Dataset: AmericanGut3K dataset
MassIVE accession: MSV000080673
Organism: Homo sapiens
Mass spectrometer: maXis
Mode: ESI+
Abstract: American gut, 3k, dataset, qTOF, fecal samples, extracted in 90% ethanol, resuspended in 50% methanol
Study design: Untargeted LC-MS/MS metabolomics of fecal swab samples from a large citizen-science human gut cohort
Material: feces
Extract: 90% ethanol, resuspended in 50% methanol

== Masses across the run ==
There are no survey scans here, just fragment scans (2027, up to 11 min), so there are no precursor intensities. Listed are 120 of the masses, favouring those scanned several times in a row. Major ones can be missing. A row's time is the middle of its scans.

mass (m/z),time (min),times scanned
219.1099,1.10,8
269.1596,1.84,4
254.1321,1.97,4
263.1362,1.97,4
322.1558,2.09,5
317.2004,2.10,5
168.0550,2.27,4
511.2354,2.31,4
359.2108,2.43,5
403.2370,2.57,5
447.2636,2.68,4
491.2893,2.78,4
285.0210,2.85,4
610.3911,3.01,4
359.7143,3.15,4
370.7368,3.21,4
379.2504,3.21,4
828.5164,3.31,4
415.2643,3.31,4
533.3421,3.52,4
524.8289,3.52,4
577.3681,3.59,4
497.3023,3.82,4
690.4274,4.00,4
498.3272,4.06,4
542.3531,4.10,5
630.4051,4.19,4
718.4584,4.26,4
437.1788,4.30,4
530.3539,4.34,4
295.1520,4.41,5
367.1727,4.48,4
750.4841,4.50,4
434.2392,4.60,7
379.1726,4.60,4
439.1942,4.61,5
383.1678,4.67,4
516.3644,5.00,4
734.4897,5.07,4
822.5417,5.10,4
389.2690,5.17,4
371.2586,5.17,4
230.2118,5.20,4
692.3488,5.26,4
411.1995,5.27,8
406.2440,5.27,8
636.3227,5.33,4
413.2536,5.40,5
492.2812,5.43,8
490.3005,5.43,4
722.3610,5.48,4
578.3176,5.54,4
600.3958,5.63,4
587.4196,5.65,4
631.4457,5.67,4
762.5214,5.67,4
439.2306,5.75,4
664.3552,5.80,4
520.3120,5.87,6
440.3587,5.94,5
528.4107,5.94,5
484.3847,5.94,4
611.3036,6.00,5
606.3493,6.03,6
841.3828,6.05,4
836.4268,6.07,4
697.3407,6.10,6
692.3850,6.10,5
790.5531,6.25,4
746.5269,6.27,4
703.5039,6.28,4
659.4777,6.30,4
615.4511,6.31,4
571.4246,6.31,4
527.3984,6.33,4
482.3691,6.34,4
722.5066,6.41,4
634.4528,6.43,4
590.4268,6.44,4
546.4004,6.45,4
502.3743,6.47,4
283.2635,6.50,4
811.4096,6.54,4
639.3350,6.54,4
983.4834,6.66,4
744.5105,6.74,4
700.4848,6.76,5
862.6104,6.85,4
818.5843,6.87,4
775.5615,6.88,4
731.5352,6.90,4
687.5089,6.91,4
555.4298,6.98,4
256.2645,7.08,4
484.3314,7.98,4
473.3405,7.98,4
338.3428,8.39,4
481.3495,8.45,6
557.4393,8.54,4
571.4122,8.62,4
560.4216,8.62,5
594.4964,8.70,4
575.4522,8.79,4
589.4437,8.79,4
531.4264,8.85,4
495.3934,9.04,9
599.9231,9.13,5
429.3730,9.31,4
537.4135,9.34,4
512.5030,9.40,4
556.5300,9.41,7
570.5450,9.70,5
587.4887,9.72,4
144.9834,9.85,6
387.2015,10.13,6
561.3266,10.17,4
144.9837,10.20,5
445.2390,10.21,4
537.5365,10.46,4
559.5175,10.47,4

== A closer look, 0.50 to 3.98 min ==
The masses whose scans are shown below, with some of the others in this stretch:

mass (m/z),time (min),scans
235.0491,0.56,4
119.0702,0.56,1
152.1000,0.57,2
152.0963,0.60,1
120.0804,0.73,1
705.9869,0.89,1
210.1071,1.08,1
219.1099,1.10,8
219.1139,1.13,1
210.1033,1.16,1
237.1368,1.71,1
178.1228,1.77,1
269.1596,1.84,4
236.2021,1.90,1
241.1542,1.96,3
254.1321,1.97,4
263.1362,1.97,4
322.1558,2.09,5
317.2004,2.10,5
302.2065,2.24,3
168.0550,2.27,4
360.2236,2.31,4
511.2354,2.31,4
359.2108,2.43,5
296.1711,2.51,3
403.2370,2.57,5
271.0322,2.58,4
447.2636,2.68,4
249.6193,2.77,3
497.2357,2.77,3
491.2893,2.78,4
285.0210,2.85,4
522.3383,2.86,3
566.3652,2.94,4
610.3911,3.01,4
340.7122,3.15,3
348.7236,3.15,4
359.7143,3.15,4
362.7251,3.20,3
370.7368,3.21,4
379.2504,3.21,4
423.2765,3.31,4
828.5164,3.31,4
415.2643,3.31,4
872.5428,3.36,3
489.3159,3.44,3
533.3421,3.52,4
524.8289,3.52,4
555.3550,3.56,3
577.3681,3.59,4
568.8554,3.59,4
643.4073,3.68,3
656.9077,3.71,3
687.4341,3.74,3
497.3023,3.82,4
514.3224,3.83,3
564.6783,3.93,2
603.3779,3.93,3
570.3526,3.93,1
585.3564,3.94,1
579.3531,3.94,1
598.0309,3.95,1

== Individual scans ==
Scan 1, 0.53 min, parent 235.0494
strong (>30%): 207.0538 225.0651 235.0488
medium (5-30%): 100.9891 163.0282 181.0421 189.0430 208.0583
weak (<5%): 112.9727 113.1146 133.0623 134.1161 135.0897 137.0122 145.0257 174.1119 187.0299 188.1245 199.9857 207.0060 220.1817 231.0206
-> Likely metal adduct ion.

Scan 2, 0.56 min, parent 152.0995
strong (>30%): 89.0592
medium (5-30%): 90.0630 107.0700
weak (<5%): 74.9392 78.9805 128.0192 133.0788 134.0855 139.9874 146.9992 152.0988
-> Unassigned.

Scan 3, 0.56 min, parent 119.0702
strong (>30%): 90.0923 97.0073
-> Ion formula C5H11O3+; adduct and structure open. A better scan would help confirm this.

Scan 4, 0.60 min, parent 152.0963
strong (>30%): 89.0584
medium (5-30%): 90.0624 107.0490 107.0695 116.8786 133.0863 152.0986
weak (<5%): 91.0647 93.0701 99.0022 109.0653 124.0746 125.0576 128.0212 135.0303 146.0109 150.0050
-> No confident match or formula.

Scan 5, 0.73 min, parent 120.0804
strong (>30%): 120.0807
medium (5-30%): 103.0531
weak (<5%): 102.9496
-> Ion formula C8H10N+; adduct and structure open. A better scan would help confirm this.
Annotated peaks:
  103.0531 = C8H7+ (loss of NH3)
  120.0807 = precursor

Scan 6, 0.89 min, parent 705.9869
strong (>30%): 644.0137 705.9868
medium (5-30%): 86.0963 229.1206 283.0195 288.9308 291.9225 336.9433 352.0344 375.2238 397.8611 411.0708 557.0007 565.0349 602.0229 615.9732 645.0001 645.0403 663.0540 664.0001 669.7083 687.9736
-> Fragments with one fitting formula: 86.0963 C5H12N+.

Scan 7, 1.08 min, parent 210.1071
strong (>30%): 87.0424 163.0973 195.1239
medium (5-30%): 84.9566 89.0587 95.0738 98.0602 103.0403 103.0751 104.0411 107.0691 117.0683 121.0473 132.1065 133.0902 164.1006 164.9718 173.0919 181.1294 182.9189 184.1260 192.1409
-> Fragments with one fitting formula: 107.0691 C4H11O3+, 89.0587 C4H9O2+.

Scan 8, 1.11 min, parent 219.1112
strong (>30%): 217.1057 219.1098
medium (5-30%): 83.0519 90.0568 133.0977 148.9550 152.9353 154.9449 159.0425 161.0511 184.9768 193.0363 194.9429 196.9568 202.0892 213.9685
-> Best ion formula, uncertain: C12H15N2O2+. A better scan would help confirm this.

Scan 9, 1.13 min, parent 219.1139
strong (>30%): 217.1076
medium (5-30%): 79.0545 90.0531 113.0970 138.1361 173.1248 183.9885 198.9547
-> Best ion formula, uncertain: C12H15N2O2+. A better scan would help confirm this.

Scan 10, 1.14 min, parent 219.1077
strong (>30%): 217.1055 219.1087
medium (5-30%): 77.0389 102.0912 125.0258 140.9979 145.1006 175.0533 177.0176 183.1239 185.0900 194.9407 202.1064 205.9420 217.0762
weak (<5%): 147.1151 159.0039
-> Fragments with one fitting formula: 145.1006 C11H13+.

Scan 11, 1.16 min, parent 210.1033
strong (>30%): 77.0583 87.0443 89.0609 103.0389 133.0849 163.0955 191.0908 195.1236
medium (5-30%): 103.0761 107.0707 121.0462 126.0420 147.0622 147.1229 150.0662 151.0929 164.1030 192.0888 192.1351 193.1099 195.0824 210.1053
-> Unassigned.

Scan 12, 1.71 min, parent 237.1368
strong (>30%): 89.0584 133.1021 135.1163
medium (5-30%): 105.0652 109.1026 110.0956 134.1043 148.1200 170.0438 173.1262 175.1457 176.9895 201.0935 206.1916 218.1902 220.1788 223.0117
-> Fragments with one fitting formula: 135.1163 C10H15+, 110.0956 C7H12N+, 105.0652 C3H9N2O2+.

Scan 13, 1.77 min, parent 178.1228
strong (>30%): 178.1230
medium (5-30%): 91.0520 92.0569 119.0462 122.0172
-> Ion formula C11H16NO+; adduct and structure open.

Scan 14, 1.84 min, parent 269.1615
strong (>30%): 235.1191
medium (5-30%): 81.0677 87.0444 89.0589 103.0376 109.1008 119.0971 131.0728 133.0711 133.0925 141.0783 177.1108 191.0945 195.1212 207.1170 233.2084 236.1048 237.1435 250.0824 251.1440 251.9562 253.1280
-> Fragments with one fitting formula: 109.1008 C8H13+, 89.0589 C4H9O2+.

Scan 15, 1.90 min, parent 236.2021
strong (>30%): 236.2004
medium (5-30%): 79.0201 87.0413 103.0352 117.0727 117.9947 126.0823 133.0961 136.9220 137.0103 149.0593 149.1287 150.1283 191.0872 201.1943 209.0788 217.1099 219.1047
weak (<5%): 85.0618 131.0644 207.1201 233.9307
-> Fragments with one fitting formula: 150.1283 C10H16N+.

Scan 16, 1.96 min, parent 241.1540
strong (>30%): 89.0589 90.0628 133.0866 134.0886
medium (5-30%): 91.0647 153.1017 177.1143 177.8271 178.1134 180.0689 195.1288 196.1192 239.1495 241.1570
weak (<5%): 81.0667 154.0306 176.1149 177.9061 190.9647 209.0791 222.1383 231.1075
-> Best ion formula, uncertain: C12H21N2O3+. A better scan would help confirm this.
Annotated peaks:
  153.1017 = C8H13N2O+ (loss of C4H8O2)
  196.1192 = C10H16N2O2+•
  241.1570 = precursor

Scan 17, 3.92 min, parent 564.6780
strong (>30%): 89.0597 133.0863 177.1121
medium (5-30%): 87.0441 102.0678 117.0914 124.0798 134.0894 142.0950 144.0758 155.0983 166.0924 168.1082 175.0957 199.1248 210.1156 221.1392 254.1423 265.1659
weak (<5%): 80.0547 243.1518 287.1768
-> Fragments with one fitting formula: 144.0758 C5H10N3O2+, 117.0914 C6H13O2+, 89.0597 C4H9O2+, 87.0441 C4H7O2+.

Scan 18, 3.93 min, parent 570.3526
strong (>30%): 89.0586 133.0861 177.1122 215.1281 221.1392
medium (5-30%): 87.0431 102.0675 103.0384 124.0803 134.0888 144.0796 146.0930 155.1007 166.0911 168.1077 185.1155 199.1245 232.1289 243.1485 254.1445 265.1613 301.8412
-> Fragments with one fitting formula: 103.0384 C4H7O3+, 89.0586 C4H9O2+, 87.0431 C4H7O2+.

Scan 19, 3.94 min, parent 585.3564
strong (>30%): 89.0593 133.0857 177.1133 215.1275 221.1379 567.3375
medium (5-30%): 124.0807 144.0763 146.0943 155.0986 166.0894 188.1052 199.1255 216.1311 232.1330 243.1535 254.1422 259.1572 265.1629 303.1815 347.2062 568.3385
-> Fragments with one fitting formula: 89.0593 C4H9O2+.

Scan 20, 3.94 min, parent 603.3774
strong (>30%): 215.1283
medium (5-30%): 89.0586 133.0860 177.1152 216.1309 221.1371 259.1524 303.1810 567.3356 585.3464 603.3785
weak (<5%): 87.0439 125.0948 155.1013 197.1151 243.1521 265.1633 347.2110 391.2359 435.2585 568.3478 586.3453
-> Fragments with one fitting formula: 89.0586 C4H9O2+.

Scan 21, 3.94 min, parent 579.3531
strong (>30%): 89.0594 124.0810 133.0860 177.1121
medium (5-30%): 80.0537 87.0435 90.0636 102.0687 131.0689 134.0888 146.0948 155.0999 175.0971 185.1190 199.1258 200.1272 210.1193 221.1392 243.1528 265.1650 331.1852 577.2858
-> Best ion formula, uncertain: C32H51O9+. A better scan would help confirm this.
Annotated peaks:
  87.0435 = C4H7O2+
  175.0971 = C8H15O4+
  265.1650 = C12H25O6+

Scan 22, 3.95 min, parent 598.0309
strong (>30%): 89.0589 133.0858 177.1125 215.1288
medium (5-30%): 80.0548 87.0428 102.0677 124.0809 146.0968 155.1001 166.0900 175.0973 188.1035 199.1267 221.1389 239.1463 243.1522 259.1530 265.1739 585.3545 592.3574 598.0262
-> Fragments with one fitting formula: 146.0968 C10H12N+, 89.0589 C4H9O2+.

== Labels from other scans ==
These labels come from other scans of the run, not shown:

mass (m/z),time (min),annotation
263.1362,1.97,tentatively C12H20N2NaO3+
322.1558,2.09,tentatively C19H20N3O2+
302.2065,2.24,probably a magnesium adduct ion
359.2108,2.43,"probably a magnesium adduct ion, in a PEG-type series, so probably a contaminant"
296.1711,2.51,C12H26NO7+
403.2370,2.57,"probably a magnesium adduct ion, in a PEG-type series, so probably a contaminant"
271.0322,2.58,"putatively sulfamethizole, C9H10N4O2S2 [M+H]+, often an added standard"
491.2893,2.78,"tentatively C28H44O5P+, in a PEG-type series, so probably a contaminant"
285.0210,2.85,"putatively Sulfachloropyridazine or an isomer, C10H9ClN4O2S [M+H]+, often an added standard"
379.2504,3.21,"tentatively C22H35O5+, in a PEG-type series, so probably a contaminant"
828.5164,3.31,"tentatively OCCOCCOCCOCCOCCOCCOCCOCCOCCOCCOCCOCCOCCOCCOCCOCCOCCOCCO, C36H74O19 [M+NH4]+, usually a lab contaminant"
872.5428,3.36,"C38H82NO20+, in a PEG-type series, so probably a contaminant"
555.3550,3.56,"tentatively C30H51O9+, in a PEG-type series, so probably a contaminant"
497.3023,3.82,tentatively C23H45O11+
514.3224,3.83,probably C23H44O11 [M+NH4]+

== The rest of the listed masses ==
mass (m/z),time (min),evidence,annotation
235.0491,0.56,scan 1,probably a metal adduct ion
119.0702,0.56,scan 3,probably C5H11O3+
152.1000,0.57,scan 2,no label
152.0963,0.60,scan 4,no label
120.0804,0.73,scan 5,probably C8H10N+
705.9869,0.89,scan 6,no label
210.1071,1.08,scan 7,no label
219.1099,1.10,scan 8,tentatively C12H15N2O2+
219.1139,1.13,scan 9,tentatively C12H15N2O2+
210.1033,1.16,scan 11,no label
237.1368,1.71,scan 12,no label
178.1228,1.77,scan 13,probably C11H16NO+
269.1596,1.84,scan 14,no label
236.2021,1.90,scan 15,no label
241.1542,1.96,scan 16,tentatively C12H21N2O3+
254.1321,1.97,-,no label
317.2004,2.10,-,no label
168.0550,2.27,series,"likely an ethoxylated polymer, one of a series with steps of C2H4O"
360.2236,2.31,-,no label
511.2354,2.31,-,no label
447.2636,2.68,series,"likely an ethoxylated polymer, one of a series with steps of C2H4O"
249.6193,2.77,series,"likely an ethoxylated polymer, one of a series with steps of C2H4O"
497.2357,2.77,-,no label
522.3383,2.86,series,"likely an ethoxylated polymer, one of a series with steps of C2H4O"
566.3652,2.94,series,"likely an ethoxylated polymer, one of a series with steps of C2H4O"
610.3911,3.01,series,"likely an ethoxylated polymer, one of a series with steps of C2H4O"
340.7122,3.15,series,"likely an ethoxylated polymer, one of a series with steps of C2H4O"
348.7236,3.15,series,"likely an ethoxylated polymer, one of a series with steps of C2H4O"
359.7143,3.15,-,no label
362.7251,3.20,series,"likely an ethoxylated polymer, one of a series with steps of C2H4O"
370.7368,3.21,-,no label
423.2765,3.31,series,"likely an ethoxylated polymer, one of a series with steps of C2H4O"
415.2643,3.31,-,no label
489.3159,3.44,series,"likely an ethoxylated polymer, one of a series with steps of C2H4O"
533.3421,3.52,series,"likely an ethoxylated polymer, one of a series with steps of C2H4O"
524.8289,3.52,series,"likely an ethoxylated polymer, one of a series with steps of C2H4O"
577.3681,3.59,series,"likely an ethoxylated polymer, one of a series with steps of C2H4O"
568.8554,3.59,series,"likely an ethoxylated polymer, one of a series with steps of C2H4O"
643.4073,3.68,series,"likely an ethoxylated polymer, one of a series with steps of C2H4O"
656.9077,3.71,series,"likely an ethoxylated polymer, one of a series with steps of C2H4O"
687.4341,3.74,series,"likely an ethoxylated polymer, one of a series with steps of C2H4O"
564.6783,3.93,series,"likely an ethoxylated polymer, one of a series with steps of C2H4O"
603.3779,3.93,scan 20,no label
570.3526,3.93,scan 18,no label
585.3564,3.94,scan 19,no label
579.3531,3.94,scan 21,"tentatively C32H51O9+, in a PEG-type series, so probably a contaminant"
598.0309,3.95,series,"likely an ethoxylated polymer, one of a series with steps of C2H4O"